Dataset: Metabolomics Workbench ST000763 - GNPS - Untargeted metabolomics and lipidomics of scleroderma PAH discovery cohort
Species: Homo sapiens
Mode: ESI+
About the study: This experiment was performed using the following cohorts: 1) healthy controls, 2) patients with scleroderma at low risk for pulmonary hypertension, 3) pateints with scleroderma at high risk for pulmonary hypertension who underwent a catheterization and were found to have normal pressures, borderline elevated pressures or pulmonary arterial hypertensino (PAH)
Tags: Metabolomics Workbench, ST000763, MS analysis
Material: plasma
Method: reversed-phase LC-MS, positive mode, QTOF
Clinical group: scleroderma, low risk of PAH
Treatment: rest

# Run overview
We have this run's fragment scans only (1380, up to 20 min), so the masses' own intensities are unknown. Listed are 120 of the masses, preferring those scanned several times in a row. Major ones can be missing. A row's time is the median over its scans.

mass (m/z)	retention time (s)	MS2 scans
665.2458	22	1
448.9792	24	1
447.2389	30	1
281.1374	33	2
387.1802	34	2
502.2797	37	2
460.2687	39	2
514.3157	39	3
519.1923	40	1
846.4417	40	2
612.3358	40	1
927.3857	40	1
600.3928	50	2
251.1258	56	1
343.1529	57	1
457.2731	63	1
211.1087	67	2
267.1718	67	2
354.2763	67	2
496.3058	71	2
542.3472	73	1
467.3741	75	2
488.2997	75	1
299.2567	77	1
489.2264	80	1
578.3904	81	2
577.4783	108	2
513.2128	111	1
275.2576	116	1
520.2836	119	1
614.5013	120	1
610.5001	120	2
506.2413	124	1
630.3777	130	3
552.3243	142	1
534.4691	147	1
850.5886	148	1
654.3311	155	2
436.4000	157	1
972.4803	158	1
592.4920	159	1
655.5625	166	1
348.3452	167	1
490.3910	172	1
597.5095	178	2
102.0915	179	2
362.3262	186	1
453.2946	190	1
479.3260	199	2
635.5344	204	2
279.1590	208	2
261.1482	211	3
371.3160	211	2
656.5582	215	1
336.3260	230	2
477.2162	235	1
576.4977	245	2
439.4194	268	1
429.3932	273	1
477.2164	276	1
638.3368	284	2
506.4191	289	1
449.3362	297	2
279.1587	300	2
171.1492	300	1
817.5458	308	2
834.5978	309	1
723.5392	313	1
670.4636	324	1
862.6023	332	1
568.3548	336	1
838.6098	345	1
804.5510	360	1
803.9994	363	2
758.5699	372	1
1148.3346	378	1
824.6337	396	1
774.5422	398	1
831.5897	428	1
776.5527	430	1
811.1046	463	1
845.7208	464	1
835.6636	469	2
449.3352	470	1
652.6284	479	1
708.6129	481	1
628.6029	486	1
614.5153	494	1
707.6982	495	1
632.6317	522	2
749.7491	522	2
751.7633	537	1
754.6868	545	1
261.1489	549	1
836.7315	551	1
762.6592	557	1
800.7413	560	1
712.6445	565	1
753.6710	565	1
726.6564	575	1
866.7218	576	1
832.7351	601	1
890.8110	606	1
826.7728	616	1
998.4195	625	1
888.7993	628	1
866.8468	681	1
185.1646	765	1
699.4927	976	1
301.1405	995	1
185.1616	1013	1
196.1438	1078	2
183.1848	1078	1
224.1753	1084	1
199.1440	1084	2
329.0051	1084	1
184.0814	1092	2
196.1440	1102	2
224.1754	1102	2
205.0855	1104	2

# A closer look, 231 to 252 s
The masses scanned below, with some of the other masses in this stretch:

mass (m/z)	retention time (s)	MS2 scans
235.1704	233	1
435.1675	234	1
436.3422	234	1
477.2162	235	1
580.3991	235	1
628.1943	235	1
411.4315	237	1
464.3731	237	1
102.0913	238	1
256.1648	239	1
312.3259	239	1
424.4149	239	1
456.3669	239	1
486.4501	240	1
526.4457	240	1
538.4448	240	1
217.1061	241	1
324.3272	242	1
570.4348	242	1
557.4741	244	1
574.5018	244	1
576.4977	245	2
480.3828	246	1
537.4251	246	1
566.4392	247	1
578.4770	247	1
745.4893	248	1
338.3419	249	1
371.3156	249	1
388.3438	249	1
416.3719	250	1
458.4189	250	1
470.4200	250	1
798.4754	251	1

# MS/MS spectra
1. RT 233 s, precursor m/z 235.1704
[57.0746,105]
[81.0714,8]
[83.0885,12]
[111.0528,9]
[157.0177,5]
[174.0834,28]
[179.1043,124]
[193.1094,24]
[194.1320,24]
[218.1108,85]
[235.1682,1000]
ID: Ion formula probably C15H23O2+. A better scan would help confirm this.

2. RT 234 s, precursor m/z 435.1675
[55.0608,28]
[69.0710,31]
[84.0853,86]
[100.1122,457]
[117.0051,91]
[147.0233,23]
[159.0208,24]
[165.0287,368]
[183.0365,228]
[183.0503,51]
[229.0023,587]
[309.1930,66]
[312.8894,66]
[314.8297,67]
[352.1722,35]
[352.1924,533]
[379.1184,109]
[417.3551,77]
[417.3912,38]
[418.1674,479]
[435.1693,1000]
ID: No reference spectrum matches. No confident formula. By mass alone: 100.1122 C6H14N+, 69.0710 C5H9+.

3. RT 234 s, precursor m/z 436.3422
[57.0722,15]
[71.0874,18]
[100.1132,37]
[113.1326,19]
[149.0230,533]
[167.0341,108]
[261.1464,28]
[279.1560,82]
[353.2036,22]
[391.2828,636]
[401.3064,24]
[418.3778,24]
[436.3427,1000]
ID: Ion C26H46NO4+, likely [M+NH4]+ of C26H42O4; structure open. (p = 0.94). Likely class: Benzene and substituted derivatives.
Annotated peaks: 436.3427 precursor; 391.2828 C24H39O4+ (loss of C2H7N); 167.0341 C8H7O4+; 149.0230 C8H5O3+

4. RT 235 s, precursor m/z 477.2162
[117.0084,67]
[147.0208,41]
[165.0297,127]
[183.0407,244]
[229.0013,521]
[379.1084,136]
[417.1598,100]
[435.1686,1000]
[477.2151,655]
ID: Ion formula probably C22H39O7P2+. (p = 0.74). Likely class: Benzene and substituted derivatives.
Annotated peaks: 477.2151 precursor; 435.1686 C19H33O7P2+ (loss of C3H6); 417.1598 C19H31O6P2+ (loss of C3H8O); 379.1084 C15H25O7P2+ (loss of C7H14); 229.0013 C5H11O6P2+; 147.0208 C5H8O3P+

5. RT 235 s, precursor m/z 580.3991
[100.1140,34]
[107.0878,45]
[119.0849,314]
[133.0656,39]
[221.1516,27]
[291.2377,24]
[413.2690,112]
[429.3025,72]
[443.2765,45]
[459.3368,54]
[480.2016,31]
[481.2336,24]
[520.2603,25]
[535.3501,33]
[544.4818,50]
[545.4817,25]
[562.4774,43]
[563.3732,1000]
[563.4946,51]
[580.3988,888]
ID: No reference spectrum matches. Tentative formulas, best first: C36H54NO5+, score 0.68. If right, neutral C36H50O5, [M+NH4]+. Assuming C36H54NO5+: peaks explained: 563.3732 C36H51O5+, 443.2765 C27H39O5+, 413.2690 C26H37O4+, 119.0849 C9H11+. Precursor loses NH3 to 563.3732.

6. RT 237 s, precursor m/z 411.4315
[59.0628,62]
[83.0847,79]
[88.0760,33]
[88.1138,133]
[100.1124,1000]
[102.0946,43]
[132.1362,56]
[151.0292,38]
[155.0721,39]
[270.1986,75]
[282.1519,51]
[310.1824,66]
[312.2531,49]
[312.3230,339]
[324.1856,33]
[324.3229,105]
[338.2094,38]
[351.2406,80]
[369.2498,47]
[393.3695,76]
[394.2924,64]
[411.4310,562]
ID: Ion formula C26H55N2O+; adduct and structure open. A better scan would help confirm this. (p = 0.92).
Annotated peaks: 411.4310 precursor; 100.1124 C6H14N+; 83.0847 C6H11+

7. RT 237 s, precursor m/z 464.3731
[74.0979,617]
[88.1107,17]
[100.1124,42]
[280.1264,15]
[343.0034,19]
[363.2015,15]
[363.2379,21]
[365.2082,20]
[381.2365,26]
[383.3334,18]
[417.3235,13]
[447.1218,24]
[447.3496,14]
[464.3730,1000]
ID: Ion formula probably C28H50NO4+. A better scan would help confirm this.

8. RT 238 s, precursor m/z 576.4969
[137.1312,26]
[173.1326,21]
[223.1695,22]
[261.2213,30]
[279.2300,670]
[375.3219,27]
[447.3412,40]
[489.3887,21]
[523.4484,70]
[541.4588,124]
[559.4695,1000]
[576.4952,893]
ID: Ion C36H66NO4+, likely [M+NH4]+ of C36H62O4; structure open. (p = 0.98). Likely class: Fatty Acyls.
Annotated peaks: 576.4952 precursor; 559.4695 C36H63O4+ (loss of NH3); 541.4588 C36H61O3+ (loss of H2O + NH3); 523.4484 C36H59O2+ (loss of 2 H2O + NH3); 279.2300 C18H31O2+

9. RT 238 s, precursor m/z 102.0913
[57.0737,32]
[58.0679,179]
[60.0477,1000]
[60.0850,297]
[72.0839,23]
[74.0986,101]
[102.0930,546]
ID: Ion formula probably C5H12NO+.

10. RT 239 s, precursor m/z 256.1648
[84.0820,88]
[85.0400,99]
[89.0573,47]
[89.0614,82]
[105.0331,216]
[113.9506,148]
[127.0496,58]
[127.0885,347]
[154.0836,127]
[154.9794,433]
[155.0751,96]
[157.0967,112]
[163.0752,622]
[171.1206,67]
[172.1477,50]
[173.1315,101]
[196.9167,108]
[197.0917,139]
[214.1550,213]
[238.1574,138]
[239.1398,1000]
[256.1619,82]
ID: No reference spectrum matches. No confident formula. Precursor loses NH3 to 239.1398, C2H2O to 214.1550, C3H9N to 197.0917. By mass alone: 127.0496 C5H7N2O2+, 85.0400 C3H5N2O+.

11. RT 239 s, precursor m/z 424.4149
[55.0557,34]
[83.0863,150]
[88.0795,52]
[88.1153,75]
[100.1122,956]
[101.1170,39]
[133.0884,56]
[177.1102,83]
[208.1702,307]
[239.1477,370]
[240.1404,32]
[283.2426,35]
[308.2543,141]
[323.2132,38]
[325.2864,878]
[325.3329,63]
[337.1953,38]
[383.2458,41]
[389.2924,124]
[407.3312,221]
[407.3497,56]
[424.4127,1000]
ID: Ion formula probably C27H54NO2+.

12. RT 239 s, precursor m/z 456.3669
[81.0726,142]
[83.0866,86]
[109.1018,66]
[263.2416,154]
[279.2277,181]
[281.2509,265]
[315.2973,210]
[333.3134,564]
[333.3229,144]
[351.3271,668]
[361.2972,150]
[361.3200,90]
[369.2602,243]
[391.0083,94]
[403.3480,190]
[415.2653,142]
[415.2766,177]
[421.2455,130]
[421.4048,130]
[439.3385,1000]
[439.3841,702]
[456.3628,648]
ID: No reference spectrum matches. No confident formula. By mass alone: 109.1018 C8H13+, 83.0866 C6H11+.

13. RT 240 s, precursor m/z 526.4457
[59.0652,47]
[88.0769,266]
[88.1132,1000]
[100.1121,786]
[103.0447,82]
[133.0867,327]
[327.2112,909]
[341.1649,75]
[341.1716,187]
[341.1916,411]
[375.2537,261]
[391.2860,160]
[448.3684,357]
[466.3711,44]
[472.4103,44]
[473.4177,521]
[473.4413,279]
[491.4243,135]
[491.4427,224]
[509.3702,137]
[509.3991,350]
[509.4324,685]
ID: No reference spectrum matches. No confident formula. By mass alone: 133.0867 C6H13O3+, 100.1121 C6H14N+, 88.1132 C5H14N+. Commonly read as 133.0867 (polyethylene glycol unit), though other structures fit.

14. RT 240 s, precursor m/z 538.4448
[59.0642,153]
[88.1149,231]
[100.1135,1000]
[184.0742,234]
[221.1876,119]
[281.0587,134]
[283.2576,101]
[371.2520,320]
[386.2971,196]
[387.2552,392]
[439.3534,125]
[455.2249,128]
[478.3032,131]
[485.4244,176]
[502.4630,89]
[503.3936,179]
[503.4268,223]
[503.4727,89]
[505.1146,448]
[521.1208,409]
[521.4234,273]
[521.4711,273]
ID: Reads as siloxane background ion. A better scan would help confirm this. (p = 0.93)

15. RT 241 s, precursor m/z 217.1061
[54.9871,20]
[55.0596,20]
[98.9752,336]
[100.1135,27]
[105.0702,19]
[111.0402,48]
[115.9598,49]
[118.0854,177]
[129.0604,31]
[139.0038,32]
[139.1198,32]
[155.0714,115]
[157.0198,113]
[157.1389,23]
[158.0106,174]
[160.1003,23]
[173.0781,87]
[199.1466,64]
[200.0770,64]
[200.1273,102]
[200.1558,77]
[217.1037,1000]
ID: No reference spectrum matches. No confident formula. By mass alone: 105.0702 C8H9+.

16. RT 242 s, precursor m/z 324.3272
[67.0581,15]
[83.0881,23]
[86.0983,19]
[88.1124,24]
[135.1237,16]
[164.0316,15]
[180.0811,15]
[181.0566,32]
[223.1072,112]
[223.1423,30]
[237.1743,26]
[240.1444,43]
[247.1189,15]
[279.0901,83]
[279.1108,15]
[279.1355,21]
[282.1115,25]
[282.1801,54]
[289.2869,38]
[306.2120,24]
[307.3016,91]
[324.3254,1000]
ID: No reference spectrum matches. No confident formula. Precursor loses NH3 to 307.3016. By mass alone: 88.1124 C5H14N+.

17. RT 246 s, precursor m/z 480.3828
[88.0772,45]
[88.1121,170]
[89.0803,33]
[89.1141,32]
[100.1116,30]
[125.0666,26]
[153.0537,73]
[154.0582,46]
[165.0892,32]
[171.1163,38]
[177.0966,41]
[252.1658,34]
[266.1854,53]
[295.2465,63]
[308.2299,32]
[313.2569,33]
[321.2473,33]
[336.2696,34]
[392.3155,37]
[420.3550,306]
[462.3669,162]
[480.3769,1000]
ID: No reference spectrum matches. No confident formula. By mass alone: 171.1163 C13H15+, 100.1116 C6H14N+, 88.1121 C5H14N+.

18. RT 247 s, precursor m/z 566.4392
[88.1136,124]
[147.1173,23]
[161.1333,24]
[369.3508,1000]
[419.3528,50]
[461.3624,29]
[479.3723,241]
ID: Ion C33H60NO6+, likely [M+NH4]+ of C33H56O6; structure open. (p = 0.87). Likely class: Steroids and steroid derivatives.
Chance of each structure for C33H56O6 [M+NH4]+: 0.44 cholesteryl galactoside, CC(C)CCCC(C)C1CCC2C3CC=C4CC(OC5OC(CO)C(O)C(O)C5O)CCC4(C)C3CCC12C; 0.09 CC(C)CCCC(C)C1CCC2C3CC=C4CC(OC5C(O)OC(CO)C(O)C5O)CCC4(C)C3CCC12C; 0.05 CCC(C)CCC(C)C1CCC2C3CC=C4CC(OC5OC(CO)C(O)C(O)C5O)CCC4(C)C3CCC12C; 0.42 other
Annotated peaks: 479.3723 C29H51O5+ (loss of C4H9NO); 419.3528 C27H47O3+ (loss of C6H13NO3); 369.3508 C27H45+ (loss of C6H15NO6)

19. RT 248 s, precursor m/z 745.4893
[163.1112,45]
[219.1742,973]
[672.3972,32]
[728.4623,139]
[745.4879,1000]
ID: [M+NH4]+ of C44H61N3O6; best candidate, uncertain: CC(C)(C)c1cc(Cn2c(=O)n(Cc3cc(C(C)(C)C)c(O)c(C(C)(C)C)c3)c(=O)n(Cc3cc(C(C)(C)C)c(O)c(C(C)(C)C)c3)c2=O)ccc1O. (p = 0.67). Likely class: Benzene and substituted derivatives.
Chance of each structure for C44H61N3O6 [M+NH4]+: 0.67 CC(C)(C)c1cc(Cn2c(=O)n(Cc3cc(C(C)(C)C)c(O)c(C(C)(C)C)c3)c(=O)n(Cc3cc(C(C)(C)C)c(O)c(C(C)(C)C)c3)c2=O)ccc1O; 0.33 other
Annotated peaks: 745.4879 precursor; 728.4623 C44H62N3O6+ (loss of NH3); 219.1742 C15H23O+; 163.1112 C11H15O+

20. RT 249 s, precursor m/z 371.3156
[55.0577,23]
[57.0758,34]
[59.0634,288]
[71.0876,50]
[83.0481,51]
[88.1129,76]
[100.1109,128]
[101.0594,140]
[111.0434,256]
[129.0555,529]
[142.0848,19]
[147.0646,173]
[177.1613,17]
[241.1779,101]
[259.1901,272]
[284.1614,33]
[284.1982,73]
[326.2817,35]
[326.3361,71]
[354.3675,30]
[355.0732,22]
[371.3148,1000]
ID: [M+H]+ of C22H42O4; best candidate, uncertain: Di(2-ethylhexyl) adipate, CCCCC(CC)COC(=O)CCCCC(=O)OCC(CC)CCCC. (p = 0.55). Likely class: Fatty Acyls.
Chance of each structure for C22H42O4 [M+H]+: 0.55 Di(2-ethylhexyl) adipate, CCCCC(CC)COC(=O)CCCCC(=O)OCC(CC)CCCC; 0.12 Dioctyl adipate, CCCCCCCCOC(=O)CCCCC(=O)OCCCCCCCC; 0.04 bis(6-methylheptyl) hexanedioate, CC(C)CCCCCOC(=O)CCCCC(=O)OCCCCCC(C)C; 0.29 other
Annotated peaks: 371.3148 precursor; 259.1901 C14H27O4+ (loss of C8H16); 147.0646 C6H11O4+; 129.0555 C6H9O3+; 111.0434 C6H7O2+; 101.0594 C5H9O2+; 83.0481 C5H7O+

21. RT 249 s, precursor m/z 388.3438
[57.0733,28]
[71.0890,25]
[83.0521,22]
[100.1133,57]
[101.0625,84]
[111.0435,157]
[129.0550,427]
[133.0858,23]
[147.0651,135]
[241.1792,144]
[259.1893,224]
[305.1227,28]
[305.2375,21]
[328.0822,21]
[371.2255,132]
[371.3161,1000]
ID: Comes out with scan 20, and together they fit one molecule, C22H42O4, as [M+H]+ there and [M+NH4]+ here. [M+NH4]+ of C22H42O4, probably Di(2-ethylhexyl) adipate, CCCCC(CC)COC(=O)CCCCC(=O)OCC(CC)CCCC. (p = 0.84). Likely class: Fatty Acyls.
Chance of each structure for C22H42O4 [M+NH4]+: 0.84 Di(2-ethylhexyl) adipate, CCCCC(CC)COC(=O)CCCCC(=O)OCC(CC)CCCC; 0.07 Dioctyl adipate, CCCCCCCCOC(=O)CCCCC(=O)OCCCCCCCC; 0.09 other
Annotated peaks: 371.3161 C22H43O4+ (loss of NH3); 259.1893 C14H27O4+ (piece *OC(=O)CCCCC(=O)OCC(CC)CCCC); 147.0651 C6H11O4+; 129.0550 C6H9O3+; 111.0435 C6H7O2+

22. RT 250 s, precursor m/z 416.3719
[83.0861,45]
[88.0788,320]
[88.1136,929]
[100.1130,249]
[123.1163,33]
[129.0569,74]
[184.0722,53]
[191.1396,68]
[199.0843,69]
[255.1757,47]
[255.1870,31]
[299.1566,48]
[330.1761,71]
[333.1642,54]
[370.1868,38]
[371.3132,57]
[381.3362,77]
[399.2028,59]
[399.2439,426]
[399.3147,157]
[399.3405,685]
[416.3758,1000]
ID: Ion formula probably C24H50NO4+. A better scan would help confirm this.

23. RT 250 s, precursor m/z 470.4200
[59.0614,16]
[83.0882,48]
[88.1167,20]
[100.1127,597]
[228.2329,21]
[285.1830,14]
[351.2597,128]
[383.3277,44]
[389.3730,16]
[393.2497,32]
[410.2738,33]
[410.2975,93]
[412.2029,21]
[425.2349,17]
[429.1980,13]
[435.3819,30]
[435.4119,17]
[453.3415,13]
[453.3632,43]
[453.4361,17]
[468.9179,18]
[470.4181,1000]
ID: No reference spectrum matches. Tentative formulas, best first: C28H56NO4+, score 0.22. By mass alone: 100.1127 C6H14N+.

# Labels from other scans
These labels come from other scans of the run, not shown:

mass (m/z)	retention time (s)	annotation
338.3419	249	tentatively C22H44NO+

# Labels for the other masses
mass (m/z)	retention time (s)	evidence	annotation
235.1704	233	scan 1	tentatively C15H23O2+
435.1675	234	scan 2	unlabelled
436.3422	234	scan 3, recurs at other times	probably C26H42O4 [M+NH4]+ (perhaps background, or a peak's tail)
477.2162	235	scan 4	tentatively C22H39O7P2+
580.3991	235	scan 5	unlabelled
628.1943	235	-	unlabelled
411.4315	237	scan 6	probably C26H55N2O+
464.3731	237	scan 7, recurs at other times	tentatively C28H50NO4+ (perhaps background, or a peak's tail)
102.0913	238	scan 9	tentatively C5H12NO+
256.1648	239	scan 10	unlabelled
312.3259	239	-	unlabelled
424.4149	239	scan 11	tentatively C27H54NO2+
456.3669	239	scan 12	unlabelled
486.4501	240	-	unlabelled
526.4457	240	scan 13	unlabelled
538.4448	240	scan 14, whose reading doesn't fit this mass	unlabelled
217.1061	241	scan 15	unlabelled
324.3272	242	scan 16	unlabelled
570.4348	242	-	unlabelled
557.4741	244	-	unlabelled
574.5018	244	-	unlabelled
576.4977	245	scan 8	probably C36H62O4 [M+NH4]+
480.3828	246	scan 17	unlabelled
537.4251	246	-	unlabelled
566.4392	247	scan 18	probably C33H56O6 [M+NH4]+
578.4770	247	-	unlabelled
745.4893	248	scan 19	tentatively CC(C)(C)c1cc(Cn2c(=O)n(Cc3cc(C(C)(C)C)c(O)c(C(C)(C)C)c3)c(=O)n(Cc3cc(C(C)(C)C)c(O)c(C(C)(C)C)c3)c2=O)ccc1O, C44H61N3O6 [M+NH4]+, usually a lab contaminant
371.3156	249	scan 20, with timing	probably [M+H]+ of the molecule that gives 388.3438 (likely Di(2-ethylhexyl) adipate), usually a lab contaminant
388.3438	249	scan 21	likely Di(2-ethylhexyl) adipate, C22H42O4 [M+NH4]+, usually a lab contaminant
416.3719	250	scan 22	tentatively C24H50NO4+
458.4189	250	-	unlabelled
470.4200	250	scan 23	unlabelled
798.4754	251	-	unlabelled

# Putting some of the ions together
- At 249 s, 2 masses probably come from one molecule, likely Di(2-ethylhexyl) adipate (C22H42O4), usually a lab contaminant: 388.3438 [M+NH4]+ and 371.3156 [M+H]+.